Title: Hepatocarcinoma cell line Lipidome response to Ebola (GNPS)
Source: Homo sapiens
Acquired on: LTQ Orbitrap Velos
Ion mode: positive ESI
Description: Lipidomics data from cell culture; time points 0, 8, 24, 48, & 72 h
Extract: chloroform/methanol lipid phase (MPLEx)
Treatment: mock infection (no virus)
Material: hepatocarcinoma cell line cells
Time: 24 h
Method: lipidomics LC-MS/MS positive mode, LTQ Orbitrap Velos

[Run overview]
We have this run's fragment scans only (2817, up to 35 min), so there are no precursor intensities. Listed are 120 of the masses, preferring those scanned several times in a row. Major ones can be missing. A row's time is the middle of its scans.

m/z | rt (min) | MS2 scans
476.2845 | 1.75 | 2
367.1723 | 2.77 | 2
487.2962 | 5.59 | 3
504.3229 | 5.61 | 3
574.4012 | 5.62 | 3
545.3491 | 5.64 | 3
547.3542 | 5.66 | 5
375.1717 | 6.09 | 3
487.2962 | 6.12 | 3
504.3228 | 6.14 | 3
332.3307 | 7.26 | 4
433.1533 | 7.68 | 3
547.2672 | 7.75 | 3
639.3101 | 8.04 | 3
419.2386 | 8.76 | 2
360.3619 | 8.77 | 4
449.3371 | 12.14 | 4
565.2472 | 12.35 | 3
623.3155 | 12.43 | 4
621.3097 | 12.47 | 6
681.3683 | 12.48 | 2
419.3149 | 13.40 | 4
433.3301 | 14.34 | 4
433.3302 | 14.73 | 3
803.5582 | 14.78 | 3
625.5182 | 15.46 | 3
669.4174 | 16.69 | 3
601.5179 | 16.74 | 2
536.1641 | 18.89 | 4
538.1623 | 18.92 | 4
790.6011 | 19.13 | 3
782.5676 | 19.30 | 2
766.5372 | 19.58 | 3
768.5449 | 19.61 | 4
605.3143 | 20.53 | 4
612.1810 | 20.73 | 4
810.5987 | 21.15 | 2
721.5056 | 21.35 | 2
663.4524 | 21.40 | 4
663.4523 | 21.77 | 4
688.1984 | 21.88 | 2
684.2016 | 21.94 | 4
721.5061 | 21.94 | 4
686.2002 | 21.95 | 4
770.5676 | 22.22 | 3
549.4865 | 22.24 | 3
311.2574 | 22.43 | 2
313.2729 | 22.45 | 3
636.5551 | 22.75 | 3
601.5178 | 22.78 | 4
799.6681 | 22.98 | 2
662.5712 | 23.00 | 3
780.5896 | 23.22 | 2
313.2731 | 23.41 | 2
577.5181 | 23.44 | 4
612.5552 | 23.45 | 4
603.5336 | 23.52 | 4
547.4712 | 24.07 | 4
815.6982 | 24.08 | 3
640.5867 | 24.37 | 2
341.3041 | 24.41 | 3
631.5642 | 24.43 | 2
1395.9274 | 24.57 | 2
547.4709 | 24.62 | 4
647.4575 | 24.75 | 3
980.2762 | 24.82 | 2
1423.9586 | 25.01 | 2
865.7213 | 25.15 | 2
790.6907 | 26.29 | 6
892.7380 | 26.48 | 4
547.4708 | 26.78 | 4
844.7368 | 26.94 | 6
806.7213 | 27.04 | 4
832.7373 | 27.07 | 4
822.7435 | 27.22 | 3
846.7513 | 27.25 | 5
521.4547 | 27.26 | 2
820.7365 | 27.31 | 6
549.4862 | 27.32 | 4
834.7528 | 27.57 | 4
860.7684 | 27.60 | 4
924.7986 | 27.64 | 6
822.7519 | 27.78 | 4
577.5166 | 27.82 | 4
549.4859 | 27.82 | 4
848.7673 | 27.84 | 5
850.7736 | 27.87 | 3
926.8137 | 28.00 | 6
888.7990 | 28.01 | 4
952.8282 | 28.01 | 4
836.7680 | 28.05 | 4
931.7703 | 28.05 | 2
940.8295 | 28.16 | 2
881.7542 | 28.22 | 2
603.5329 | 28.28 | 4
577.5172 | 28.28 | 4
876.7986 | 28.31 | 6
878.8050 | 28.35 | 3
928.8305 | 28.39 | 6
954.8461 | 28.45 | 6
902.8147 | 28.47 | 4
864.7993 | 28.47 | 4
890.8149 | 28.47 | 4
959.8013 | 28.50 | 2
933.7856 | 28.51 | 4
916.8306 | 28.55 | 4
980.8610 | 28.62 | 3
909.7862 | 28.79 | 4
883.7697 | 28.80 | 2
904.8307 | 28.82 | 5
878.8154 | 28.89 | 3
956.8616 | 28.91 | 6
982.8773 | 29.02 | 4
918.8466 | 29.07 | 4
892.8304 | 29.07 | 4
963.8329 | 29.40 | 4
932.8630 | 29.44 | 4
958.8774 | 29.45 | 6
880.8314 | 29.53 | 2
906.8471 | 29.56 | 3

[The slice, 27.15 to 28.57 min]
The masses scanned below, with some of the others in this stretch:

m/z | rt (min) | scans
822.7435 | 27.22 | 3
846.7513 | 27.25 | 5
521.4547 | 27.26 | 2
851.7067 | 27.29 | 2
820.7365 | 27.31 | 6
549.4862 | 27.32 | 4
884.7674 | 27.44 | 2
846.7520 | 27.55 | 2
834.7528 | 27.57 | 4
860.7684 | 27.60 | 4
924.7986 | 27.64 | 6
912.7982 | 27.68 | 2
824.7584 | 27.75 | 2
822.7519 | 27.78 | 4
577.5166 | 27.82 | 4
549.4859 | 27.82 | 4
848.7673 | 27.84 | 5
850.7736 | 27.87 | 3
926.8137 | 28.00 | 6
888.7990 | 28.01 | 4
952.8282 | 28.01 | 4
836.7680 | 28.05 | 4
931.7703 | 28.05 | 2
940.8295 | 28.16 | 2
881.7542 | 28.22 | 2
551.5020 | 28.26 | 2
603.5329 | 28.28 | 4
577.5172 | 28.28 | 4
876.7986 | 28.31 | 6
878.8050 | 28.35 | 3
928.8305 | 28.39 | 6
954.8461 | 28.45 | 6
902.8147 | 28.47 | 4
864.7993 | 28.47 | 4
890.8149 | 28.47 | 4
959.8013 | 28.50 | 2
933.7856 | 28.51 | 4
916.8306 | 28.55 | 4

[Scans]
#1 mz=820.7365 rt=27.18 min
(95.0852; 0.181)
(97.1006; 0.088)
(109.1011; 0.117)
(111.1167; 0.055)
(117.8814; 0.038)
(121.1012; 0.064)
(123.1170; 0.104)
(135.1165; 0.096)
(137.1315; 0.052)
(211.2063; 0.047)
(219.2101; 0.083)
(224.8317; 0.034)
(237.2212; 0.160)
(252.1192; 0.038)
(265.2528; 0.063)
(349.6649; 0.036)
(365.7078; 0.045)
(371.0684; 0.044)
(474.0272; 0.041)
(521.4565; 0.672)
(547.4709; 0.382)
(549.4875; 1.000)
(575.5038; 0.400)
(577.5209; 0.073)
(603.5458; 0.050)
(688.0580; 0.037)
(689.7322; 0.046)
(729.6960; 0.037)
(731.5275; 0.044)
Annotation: Lipid: TG 48:2 (C51H94O6, [M+NH4]+).
Annotated peaks: 577.5209 = C37H69O4+; 575.5038 = C37H67O4+; 549.4875 = C35H65O4+; 547.4709 = C35H63O4+; 521.4565 = C33H61O4+; 265.2528 = C18H33O+; 237.2212 = C16H29O+; 219.2101 = C16H27+; 211.2063 = C14H27O+; 137.1315 = C10H17+; 135.1165 = C10H15+; 123.1170 = C9H15+; 121.1012 = C9H13+; 111.1167 = C8H15+; 109.1011 = C8H13+; 97.1006 = C7H13+; 95.0852 = C7H11+

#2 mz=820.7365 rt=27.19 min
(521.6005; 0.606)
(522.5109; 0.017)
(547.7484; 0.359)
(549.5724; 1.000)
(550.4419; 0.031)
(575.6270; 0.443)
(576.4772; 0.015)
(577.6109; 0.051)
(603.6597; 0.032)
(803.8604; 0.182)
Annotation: Best ion formula, uncertain: C51H98NO6+. A better scan would help confirm this.

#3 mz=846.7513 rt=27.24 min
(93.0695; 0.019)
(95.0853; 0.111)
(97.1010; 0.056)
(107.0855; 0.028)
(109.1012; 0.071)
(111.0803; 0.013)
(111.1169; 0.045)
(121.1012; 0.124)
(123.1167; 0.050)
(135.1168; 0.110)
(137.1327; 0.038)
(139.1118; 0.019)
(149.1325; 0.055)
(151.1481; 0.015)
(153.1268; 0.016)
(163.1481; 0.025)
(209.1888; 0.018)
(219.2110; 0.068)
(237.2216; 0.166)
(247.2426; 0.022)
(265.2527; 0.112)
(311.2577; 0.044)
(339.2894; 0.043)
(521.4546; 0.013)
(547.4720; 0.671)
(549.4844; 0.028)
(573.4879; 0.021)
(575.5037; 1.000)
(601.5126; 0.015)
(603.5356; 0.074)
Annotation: [M+NH4]+ of TG 50:3, C53H96O6 (rule-based lipid annotation). Only the total of carbons and double bonds is known.
Annotated peaks: 603.5356 = C39H71O4+; 575.5037 = C37H67O4+; 547.4720 = C35H63O4+; 339.2894 = C21H39O3+; 311.2577 = C19H35O3+; 265.2527 = C18H33O+; 237.2216 = C16H29O+; 219.2110 = C16H27+; 149.1325 = C11H17+; 135.1168 = C10H15+; 123.1167 = C9H15+; 121.1012 = C9H13+; 111.1169 = C8H15+; 109.1012 = C8H13+; 97.1010 = C7H13+; 95.0853 = C7H11+

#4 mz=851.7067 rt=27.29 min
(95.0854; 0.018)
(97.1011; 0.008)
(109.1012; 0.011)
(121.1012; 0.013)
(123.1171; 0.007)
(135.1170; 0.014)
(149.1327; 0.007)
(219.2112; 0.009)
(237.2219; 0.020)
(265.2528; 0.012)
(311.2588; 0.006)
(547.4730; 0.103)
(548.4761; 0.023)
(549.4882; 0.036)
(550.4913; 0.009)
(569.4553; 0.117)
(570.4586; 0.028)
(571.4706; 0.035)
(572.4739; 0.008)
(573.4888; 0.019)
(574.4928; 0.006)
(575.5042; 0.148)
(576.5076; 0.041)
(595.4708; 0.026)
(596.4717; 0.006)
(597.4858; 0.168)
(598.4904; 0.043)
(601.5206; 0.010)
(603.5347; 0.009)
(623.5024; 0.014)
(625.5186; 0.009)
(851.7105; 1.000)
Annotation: Comes out with scan 3, and together they fit one molecule, C53H96O6, as [M+NH4]+ there and [M+Na]+ here. So this ion is probably C53H96NaO6+.
Annotated peaks: 851.7105 = C53H96NaO6+ precursor; 623.5024 = C39H68NaO4+; 603.5347 = C39H71O4+; 601.5206 = C39H69O4+; 595.4708 = C37H64NaO4+; 575.5042 = C37H67O4+; 573.4888 = C37H65O4+; 549.4882 = C35H65O4+; 547.4730 = C35H63O4+; 265.2528 = C18H33O+; 237.2219 = C16H29O+; 219.2112 = C16H27+; 149.1327 = C11H17+; 135.1170 = C10H15+; 123.1171 = C9H15+; 121.1012 = C9H13+; 109.1012 = C8H13+; 97.1011 = C7H13+; 95.0854 = C7H11+

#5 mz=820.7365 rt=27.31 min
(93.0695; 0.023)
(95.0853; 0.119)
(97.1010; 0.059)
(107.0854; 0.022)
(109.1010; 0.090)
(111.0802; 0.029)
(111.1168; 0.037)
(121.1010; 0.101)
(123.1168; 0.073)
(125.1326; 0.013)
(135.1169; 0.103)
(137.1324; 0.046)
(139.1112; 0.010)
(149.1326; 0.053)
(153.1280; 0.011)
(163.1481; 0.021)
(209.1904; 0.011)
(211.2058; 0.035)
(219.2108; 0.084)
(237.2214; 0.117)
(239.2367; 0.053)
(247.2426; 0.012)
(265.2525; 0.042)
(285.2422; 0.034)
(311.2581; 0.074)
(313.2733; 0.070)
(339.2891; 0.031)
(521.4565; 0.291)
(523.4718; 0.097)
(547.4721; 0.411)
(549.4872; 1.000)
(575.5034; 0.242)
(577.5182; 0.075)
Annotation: Lipid: TG 48:2 (C51H94O6, [M+NH4]+).
Annotated peaks: 577.5182 = C37H69O4+; 575.5034 = C37H67O4+; 549.4872 = C35H65O4+; 547.4721 = C35H63O4+; 523.4718 = C33H63O4+; 521.4565 = C33H61O4+; 313.2733 = C19H37O3+; 311.2581 = C19H35O3+; 265.2525 = C18H33O+; 239.2367 = C16H31O+; 237.2214 = C16H29O+; 219.2108 = C16H27+; 149.1326 = C11H17+; 137.1324 = C10H17+; 135.1169 = C10H15+; 123.1168 = C9H15+; 121.1010 = C9H13+; 109.1010 = C8H13+; 97.1010 = C7H13+; 95.0853 = C7H11+

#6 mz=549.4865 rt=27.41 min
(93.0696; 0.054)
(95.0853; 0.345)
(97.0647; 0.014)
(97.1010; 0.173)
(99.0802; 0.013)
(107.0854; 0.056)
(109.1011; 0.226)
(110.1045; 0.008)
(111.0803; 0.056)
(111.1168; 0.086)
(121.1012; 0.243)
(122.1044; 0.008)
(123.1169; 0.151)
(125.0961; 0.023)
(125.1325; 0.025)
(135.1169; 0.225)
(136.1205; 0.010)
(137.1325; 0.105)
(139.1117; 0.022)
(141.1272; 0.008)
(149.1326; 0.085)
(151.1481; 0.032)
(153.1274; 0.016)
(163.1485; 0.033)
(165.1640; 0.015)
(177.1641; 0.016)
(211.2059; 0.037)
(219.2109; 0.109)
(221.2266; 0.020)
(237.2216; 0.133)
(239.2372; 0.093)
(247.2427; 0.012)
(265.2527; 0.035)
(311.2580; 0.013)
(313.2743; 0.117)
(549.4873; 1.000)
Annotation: Composition C35H65O4+; not identified further. Confidence 0.99. Class: Glycerolipids.
Annotated peaks: 549.4873 = C35H65O4+ precursor; 313.2743 = C19H37O3+; 265.2527 = C18H33O+; 239.2372 = C16H31O+; 237.2216 = C16H29O+; 221.2266 = C16H29+; 219.2109 = C16H27+; 211.2059 = C14H27O+; 177.1641 = C13H21+; 165.1640 = C12H21+; 163.1485 = C12H19+; 153.1274 = C10H17O+; 151.1481 = C11H19+; 149.1326 = C11H17+; 139.1117 = C9H15O+; 137.1325 = C10H17+; 135.1169 = C10H15+; 125.1325 = C9H17+; 125.0961 = C8H13O+; 123.1169 = C9H15+; 121.1012 = C9H13+; 111.1168 = C8H15+; 111.0803 = C7H11O+; 109.1011 = C8H13+; 107.0854 = C8H11+; 97.1010 = C7H13+; 97.0647 = C6H9O+; 95.0853 = C7H11+; 93.0696 = C7H9+

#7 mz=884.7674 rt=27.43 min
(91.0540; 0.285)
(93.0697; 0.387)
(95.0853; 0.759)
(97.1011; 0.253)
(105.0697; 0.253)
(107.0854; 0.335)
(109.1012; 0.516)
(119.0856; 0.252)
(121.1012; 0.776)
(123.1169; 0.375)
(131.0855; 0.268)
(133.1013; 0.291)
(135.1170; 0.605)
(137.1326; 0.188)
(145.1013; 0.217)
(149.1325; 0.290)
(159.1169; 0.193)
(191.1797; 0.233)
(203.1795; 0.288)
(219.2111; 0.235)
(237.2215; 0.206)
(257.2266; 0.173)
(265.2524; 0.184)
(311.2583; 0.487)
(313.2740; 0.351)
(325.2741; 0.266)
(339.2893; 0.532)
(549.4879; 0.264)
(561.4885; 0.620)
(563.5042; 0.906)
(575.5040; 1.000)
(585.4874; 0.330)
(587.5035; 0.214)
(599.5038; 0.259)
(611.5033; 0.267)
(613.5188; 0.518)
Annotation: Lipid: TG 53:5 (C56H98O6, [M+NH4]+).
Annotated peaks: 613.5188 = C40H69O4+; 611.5033 = C40H67O4+; 599.5038 = C39H67O4+; 587.5035 = C38H67O4+; 585.4874 = C38H65O4+; 575.5040 = C37H67O4+; 563.5042 = C36H67O4+; 561.4885 = C36H65O4+; 549.4879 = C35H65O4+; 339.2893 = C21H39O3+; 325.2741 = C20H37O3+; 313.2740 = C19H37O3+; 311.2583 = C19H35O3+; 265.2524 = C18H33O+; 257.2266 = C19H29+; 237.2215 = C16H29O+; 219.2111 = C16H27+; 203.1795 = C15H23+; 191.1797 = C14H23+; 159.1169 = C12H15+; 149.1325 = C11H17+; 145.1013 = C11H13+; 137.1326 = C10H17+; 135.1170 = C10H15+; 133.1013 = C10H13+; 131.0855 = C10H11+; 123.1169 = C9H15+; 121.1012 = C9H13+; 119.0856 = C9H11+; 109.1012 = C8H13+; 107.0854 = C8H11+; 105.0697 = C8H9+; 97.1011 = C7H13+; 95.0853 = C7H11+; 93.0697 = C7H9+; 91.0540 = C7H7+

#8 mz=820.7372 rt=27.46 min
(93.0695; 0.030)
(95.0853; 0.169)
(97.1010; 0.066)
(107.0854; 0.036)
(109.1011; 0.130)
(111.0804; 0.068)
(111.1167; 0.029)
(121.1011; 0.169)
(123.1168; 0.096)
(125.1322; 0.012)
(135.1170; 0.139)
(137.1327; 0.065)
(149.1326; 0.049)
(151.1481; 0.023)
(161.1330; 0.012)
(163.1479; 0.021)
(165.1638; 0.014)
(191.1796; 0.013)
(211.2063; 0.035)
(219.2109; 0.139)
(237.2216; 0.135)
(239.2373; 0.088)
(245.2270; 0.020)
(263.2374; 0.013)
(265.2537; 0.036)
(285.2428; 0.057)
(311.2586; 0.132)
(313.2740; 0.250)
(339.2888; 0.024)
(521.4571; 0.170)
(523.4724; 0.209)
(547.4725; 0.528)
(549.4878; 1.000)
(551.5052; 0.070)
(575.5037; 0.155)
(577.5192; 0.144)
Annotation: Lipid: TG 48:2 (C51H94O6, [M+NH4]+). Sum composition; the individual chains are not resolved.
Annotated peaks: 577.5192 = C37H69O4+; 575.5037 = C37H67O4+; 551.5052 = C35H67O4+; 549.4878 = C35H65O4+; 547.4725 = C35H63O4+; 523.4724 = C33H63O4+; 521.4571 = C33H61O4+; 313.2740 = C19H37O3+; 311.2586 = C19H35O3+; 285.2428 = C17H33O3+; 239.2373 = C16H31O+; 237.2216 = C16H29O+; 219.2109 = C16H27+; 149.1326 = C11H17+; 137.1327 = C10H17+; 135.1170 = C10H15+; 123.1168 = C9H15+; 121.1011 = C9H13+; 111.0804 = C7H11O+; 109.1011 = C8H13+; 97.1010 = C7H13+; 95.0853 = C7H11+

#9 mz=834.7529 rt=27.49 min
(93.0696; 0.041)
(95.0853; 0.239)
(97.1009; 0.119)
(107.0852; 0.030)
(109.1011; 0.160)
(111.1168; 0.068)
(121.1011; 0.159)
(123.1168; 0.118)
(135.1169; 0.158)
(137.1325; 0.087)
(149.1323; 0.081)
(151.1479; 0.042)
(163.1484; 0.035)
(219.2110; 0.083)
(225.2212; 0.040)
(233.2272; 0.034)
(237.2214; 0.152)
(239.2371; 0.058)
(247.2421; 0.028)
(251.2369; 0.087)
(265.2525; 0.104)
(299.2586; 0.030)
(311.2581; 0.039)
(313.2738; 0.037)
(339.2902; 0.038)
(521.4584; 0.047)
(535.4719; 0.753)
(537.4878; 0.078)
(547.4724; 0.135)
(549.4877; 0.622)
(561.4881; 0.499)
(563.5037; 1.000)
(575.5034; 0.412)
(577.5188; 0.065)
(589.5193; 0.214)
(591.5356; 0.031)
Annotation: triacylglycerol; TG 49:2; C52H96O6; [M+NH4]+.
Annotated peaks: 589.5193 = C38H69O4+; 577.5188 = C37H69O4+; 575.5034 = C37H67O4+; 563.5037 = C36H67O4+; 561.4881 = C36H65O4+; 549.4877 = C35H65O4+; 547.4724 = C35H63O4+; 537.4878 = C34H65O4+; 535.4719 = C34H63O4+; 265.2525 = C18H33O+; 251.2369 = C17H31O+; 239.2371 = C16H31O+; 237.2214 = C16H29O+; 219.2110 = C16H27+; 151.1479 = C11H19+; 149.1323 = C11H17+; 137.1325 = C10H17+; 135.1169 = C10H15+; 123.1168 = C9H15+; 121.1011 = C9H13+; 111.1168 = C8H15+; 109.1011 = C8H13+; 97.1009 = C7H13+; 95.0853 = C7H11+; 93.0696 = C7H9+

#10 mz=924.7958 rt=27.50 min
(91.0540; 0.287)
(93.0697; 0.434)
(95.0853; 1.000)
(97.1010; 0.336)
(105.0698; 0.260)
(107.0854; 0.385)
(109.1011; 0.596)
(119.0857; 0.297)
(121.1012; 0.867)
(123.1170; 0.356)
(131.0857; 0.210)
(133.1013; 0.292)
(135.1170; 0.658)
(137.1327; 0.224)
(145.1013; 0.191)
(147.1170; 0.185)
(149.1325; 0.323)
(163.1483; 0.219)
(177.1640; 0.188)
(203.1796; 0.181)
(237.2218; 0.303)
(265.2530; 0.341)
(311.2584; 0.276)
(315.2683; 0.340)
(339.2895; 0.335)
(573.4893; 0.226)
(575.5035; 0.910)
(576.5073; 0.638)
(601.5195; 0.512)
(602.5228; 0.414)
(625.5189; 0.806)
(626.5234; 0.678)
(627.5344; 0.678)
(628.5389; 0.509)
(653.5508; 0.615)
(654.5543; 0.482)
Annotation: Lipid: TG 56:6 (C59H102O6, [M+NH4]+).
Annotated peaks: 653.5508 = C43H73O4+; 627.5344 = C41H71O4+; 625.5189 = C41H69O4+; 601.5195 = C39H69O4+; 575.5035 = C37H67O4+; 573.4893 = C37H65O4+; 339.2895 = C21H39O3+; 315.2683 = C22H35O+; 311.2584 = C19H35O3+; 265.2530 = C18H33O+; 237.2218 = C16H29O+; 203.1796 = C15H23+; 177.1640 = C13H21+; 163.1483 = C12H19+; 149.1325 = C11H17+; 147.1170 = C11H15+; 145.1013 = C11H13+; 137.1327 = C10H17+; 135.1170 = C10H15+; 133.1013 = C10H13+; 131.0857 = C10H11+; 123.1170 = C9H15+; 121.1012 = C9H13+; 119.0857 = C9H11+; 109.1011 = C8H13+; 107.0854 = C8H11+; 105.0698 = C8H9+; 97.1010 = C7H13+; 95.0853 = C7H11+; 93.0697 = C7H9+; 91.0540 = C7H7+

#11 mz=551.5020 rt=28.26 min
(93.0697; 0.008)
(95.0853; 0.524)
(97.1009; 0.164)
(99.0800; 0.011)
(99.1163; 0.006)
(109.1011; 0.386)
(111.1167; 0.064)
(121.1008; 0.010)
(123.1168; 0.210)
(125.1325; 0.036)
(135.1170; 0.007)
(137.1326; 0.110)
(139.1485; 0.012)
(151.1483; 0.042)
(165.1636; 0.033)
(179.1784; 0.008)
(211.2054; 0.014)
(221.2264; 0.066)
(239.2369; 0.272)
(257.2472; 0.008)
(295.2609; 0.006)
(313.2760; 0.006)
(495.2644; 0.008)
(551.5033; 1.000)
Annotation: Composition C35H67O4+; not identified further. Confidence 1.00. Class: Glycerolipids.
Annotated peaks: 551.5033 = C35H67O4+ precursor; 239.2369 = C16H31O+; 221.2264 = C16H29+; 165.1636 = C12H21+; 151.1483 = C11H19+; 137.1326 = C10H17+; 125.1325 = C9H17+; 123.1168 = C9H15+; 111.1167 = C8H15+; 109.1011 = C8H13+; 97.1009 = C7H13+; 95.0853 = C7H11+

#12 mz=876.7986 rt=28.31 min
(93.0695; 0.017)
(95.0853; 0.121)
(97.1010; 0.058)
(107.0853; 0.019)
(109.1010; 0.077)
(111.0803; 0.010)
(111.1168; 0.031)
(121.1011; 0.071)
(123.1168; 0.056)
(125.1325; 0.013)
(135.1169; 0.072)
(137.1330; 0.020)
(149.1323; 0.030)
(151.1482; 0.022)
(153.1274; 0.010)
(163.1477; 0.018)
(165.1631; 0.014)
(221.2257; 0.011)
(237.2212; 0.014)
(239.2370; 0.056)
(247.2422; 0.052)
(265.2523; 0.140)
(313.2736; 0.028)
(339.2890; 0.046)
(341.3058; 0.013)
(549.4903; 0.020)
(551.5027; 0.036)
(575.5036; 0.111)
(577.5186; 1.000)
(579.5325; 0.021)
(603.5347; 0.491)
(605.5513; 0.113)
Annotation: [M+NH4]+ of TG 52:2, C55H102O6 (rule-based lipid annotation).
Annotated peaks: 605.5513 = C39H73O4+; 603.5347 = C39H71O4+; 577.5186 = C37H69O4+; 575.5036 = C37H67O4+; 339.2890 = C21H39O3+; 265.2523 = C18H33O+; 247.2422 = C18H31+; 239.2370 = C16H31O+; 135.1169 = C10H15+; 123.1168 = C9H15+; 121.1011 = C9H13+; 109.1010 = C8H13+; 97.1010 = C7H13+; 95.0853 = C7H11+

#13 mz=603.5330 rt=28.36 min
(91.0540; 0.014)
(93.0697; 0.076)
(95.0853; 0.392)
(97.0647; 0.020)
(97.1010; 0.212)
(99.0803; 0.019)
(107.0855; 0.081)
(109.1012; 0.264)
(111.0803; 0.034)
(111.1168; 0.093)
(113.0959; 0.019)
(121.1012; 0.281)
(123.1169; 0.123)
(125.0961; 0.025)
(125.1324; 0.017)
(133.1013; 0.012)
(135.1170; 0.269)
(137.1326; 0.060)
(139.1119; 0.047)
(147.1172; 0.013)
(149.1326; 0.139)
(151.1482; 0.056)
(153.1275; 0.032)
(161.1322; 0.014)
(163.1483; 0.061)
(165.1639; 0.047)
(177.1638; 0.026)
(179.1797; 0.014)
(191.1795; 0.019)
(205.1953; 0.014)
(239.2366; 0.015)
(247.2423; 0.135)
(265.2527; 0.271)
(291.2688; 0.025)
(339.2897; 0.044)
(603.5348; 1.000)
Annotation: Composition C39H71O4+; not identified further. Confidence 1.00. Class: Glycerolipids.
Annotated peaks: 603.5348 = C39H71O4+ precursor; 339.2897 = C21H39O3+; 291.2688 = C20H35O+; 265.2527 = C18H33O+; 247.2423 = C18H31+; 191.1795 = C14H23+; 177.1638 = C13H21+; 165.1639 = C12H21+; 163.1483 = C12H19+; 153.1275 = C10H17O+; 151.1482 = C11H19+; 149.1326 = C11H17+; 139.1119 = C9H15O+; 137.1326 = C10H17+; 135.1170 = C10H15+; 125.1324 = C9H17+; 125.0961 = C8H13O+; 123.1169 = C9H15+; 121.1012 = C9H13+; 113.0959 = C7H13O+; 111.1168 = C8H15+; 111.0803 = C7H11O+; 109.1012 = C8H13+; 107.0855 = C8H11+; 99.0803 = C6H11O+; 97.1010 = C7H13+; 97.0647 = C6H9O+; 95.0853 = C7H11+; 93.0697 = C7H9+

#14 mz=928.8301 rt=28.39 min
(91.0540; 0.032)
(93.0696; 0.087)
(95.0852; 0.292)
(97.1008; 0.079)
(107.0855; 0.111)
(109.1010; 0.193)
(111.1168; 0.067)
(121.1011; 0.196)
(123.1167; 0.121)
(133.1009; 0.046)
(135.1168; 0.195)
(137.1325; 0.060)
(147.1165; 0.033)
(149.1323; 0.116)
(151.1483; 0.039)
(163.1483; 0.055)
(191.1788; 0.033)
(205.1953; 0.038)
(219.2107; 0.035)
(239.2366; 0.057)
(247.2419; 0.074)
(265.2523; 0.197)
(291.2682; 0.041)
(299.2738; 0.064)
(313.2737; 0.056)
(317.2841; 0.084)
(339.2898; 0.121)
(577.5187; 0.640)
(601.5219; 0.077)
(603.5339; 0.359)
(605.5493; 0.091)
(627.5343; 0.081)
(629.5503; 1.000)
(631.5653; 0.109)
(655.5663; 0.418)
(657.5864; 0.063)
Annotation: triacylglycerol; TG 56:4; C59H106O6; [M+NH4]+. Sum composition; the individual chains are not resolved.
Annotated peaks: 655.5663 = C43H75O4+; 631.5653 = C41H75O4+; 629.5503 = C41H73O4+; 627.5343 = C41H71O4+; 605.5493 = C39H73O4+; 603.5339 = C39H71O4+; 577.5187 = C37H69O4+; 339.2898 = C21H39O3+; 317.2841 = C22H37O+; 313.2737 = C19H37O3+; 299.2738 = C22H35+; 291.2682 = C20H35O+; 265.2523 = C18H33O+; 247.2419 = C18H31+; 239.2366 = C16H31O+; 163.1483 = C12H19+; 149.1323 = C11H17+; 137.1325 = C10H17+; 135.1168 = C10H15+; 133.1009 = C10H13+; 123.1167 = C9H15+; 121.1011 = C9H13+; 111.1168 = C8H15+; 109.1010 = C8H13+; 107.0855 = C8H11+; 97.1008 = C7H13+; 95.0852 = C7H11+; 93.0696 = C7H9+

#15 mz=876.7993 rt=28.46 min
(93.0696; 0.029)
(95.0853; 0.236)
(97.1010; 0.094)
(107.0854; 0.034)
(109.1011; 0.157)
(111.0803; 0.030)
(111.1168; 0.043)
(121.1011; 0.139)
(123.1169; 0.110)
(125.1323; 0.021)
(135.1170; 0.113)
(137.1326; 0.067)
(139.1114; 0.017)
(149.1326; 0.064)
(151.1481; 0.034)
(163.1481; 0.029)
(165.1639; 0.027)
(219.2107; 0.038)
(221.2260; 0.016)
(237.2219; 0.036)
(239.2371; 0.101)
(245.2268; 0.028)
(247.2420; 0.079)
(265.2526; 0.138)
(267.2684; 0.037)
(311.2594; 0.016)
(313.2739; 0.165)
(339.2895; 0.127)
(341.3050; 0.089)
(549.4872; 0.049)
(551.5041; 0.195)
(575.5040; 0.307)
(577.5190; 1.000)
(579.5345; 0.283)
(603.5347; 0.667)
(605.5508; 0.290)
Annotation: Lipid: TG 52:2 (C55H102O6, [M+NH4]+). Sum composition; the individual chains are not resolved.
Annotated peaks: 605.5508 = C39H73O4+; 603.5347 = C39H71O4+; 579.5345 = C37H71O4+; 577.5190 = C37H69O4+; 575.5040 = C37H67O4+; 551.5041 = C35H67O4+; 549.4872 = C35H65O4+; 341.3050 = C21H41O3+; 339.2895 = C21H39O3+; 313.2739 = C19H37O3+; 265.2526 = C18H33O+; 247.2420 = C18H31+; 239.2371 = C16H31O+; 149.1326 = C11H17+; 137.1326 = C10H17+; 135.1170 = C10H15+; 123.1169 = C9H15+; 121.1011 = C9H13+; 111.1168 = C8H15+; 109.1011 = C8H13+; 97.1010 = C7H13+; 95.0853 = C7H11+

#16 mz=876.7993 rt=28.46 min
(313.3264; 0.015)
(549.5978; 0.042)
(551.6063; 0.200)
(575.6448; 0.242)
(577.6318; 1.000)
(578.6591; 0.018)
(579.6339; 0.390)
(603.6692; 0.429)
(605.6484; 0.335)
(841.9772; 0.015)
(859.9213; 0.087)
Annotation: Best ion formula, uncertain: C55H106NO6+.

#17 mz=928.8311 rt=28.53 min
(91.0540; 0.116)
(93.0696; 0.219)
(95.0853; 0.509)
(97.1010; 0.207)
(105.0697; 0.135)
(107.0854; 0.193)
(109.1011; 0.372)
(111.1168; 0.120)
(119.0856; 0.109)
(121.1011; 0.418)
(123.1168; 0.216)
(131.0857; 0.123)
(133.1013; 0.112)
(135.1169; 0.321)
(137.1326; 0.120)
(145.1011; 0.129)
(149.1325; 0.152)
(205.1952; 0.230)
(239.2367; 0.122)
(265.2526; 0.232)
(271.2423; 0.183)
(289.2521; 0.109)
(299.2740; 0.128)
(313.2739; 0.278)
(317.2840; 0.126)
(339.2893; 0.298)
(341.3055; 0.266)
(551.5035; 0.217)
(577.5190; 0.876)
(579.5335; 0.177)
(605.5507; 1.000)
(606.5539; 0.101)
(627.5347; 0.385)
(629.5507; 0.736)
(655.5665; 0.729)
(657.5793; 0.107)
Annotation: [M+NH4]+ of TG 56:4, C59H106O6 (rule-based lipid annotation). Only the total of carbons and double bonds is known.
Annotated peaks: 657.5793 = C43H77O4+; 655.5665 = C43H75O4+; 629.5507 = C41H73O4+; 627.5347 = C41H71O4+; 605.5507 = C39H73O4+; 579.5335 = C37H71O4+; 577.5190 = C37H69O4+; 551.5035 = C35H67O4+; 341.3055 = C21H41O3+; 339.2893 = C21H39O3+; 317.2840 = C22H37O+; 313.2739 = C19H37O3+; 299.2740 = C22H35+; 289.2521 = C20H33O+; 271.2423 = C20H31+; 265.2526 = C18H33O+; 239.2367 = C16H31O+; 205.1952 = C15H25+; 149.1325 = C11H17+; 145.1011 = C11H13+; 137.1326 = C10H17+; 135.1169 = C10H15+; 133.1013 = C10H13+; 131.0857 = C10H11+; 123.1168 = C9H15+; 121.1011 = C9H13+; 119.0856 = C9H11+; 111.1168 = C8H15+; 109.1011 = C8H13+; 107.0854 = C8H11+; 105.0697 = C8H9+; 97.1010 = C7H13+; 95.0853 = C7H11+; 93.0696 = C7H9+; 91.0540 = C7H7+

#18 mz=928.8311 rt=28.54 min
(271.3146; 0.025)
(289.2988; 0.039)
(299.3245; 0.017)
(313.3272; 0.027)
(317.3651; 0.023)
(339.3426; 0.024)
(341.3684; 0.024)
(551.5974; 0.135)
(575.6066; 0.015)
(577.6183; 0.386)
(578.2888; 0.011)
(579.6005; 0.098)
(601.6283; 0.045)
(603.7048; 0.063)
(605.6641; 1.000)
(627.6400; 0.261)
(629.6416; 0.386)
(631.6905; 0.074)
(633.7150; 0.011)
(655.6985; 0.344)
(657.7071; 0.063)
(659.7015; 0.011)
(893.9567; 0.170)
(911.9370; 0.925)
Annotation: Best ion formula, uncertain: C59H110NO6+.

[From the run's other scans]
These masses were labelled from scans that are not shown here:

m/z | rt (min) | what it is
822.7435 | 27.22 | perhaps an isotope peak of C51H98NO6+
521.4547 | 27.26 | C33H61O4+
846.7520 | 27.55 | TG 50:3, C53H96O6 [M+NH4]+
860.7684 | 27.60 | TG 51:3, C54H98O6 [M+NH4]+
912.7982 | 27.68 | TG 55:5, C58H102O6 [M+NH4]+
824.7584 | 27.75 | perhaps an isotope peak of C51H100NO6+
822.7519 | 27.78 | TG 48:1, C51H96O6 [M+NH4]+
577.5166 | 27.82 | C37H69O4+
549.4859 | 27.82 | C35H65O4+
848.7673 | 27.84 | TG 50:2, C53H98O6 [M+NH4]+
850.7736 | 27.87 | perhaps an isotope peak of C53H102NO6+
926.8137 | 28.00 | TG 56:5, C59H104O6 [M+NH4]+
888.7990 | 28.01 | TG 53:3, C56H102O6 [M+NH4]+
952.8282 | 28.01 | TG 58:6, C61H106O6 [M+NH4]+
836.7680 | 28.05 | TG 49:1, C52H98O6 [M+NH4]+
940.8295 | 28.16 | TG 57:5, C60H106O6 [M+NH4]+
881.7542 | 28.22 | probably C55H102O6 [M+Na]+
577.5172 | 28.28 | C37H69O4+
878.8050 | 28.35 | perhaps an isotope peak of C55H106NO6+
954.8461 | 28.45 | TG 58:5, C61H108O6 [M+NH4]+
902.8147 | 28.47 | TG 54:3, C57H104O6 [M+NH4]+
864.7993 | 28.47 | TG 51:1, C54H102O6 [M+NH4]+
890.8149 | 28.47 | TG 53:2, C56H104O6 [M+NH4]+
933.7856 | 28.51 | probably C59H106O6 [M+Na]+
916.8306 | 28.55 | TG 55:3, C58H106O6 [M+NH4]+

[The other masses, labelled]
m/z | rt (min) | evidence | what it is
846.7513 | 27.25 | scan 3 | TG 50:3, C53H96O6 [M+NH4]+
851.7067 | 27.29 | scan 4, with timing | probably [M+Na]+ of the molecule that gives 846.7513 (TG 50:3)
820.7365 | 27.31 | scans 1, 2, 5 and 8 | TG 48:2, C51H94O6 [M+NH4]+
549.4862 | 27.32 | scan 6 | C35H65O4+
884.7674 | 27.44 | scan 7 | TG 53:5, C56H98O6 [M+NH4]+
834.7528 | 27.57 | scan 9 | TG 49:2, C52H96O6 [M+NH4]+
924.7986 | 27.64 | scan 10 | TG 56:6, C59H102O6 [M+NH4]+
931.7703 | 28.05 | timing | probably [M+Na]+ of the molecule that gives 926.8137 (TG 56:5)
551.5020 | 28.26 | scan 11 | C35H67O4+
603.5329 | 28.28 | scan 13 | C39H71O4+
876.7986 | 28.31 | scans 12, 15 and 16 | TG 52:2, C55H102O6 [M+NH4]+
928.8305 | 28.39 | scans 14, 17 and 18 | TG 56:4, C59H106O6 [M+NH4]+
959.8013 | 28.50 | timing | probably [M+Na]+ of the molecule that gives 954.8461 (TG 58:5)

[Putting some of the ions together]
- At 27.25 min, 2 masses probably come from one molecule, TG 50:3 (C53H96O6): 846.7513 [M+NH4]+ and 851.7067 [M+Na]+.
- At 28.00 min, 2 masses probably come from one molecule, TG 56:5 (C59H104O6): 926.8137 [M+NH4]+ and 931.7703 [M+Na]+.
- At 28.45 min, 2 masses probably come from one molecule, TG 58:5 (C61H108O6): 954.8461 [M+NH4]+ and 959.8013 [M+Na]+.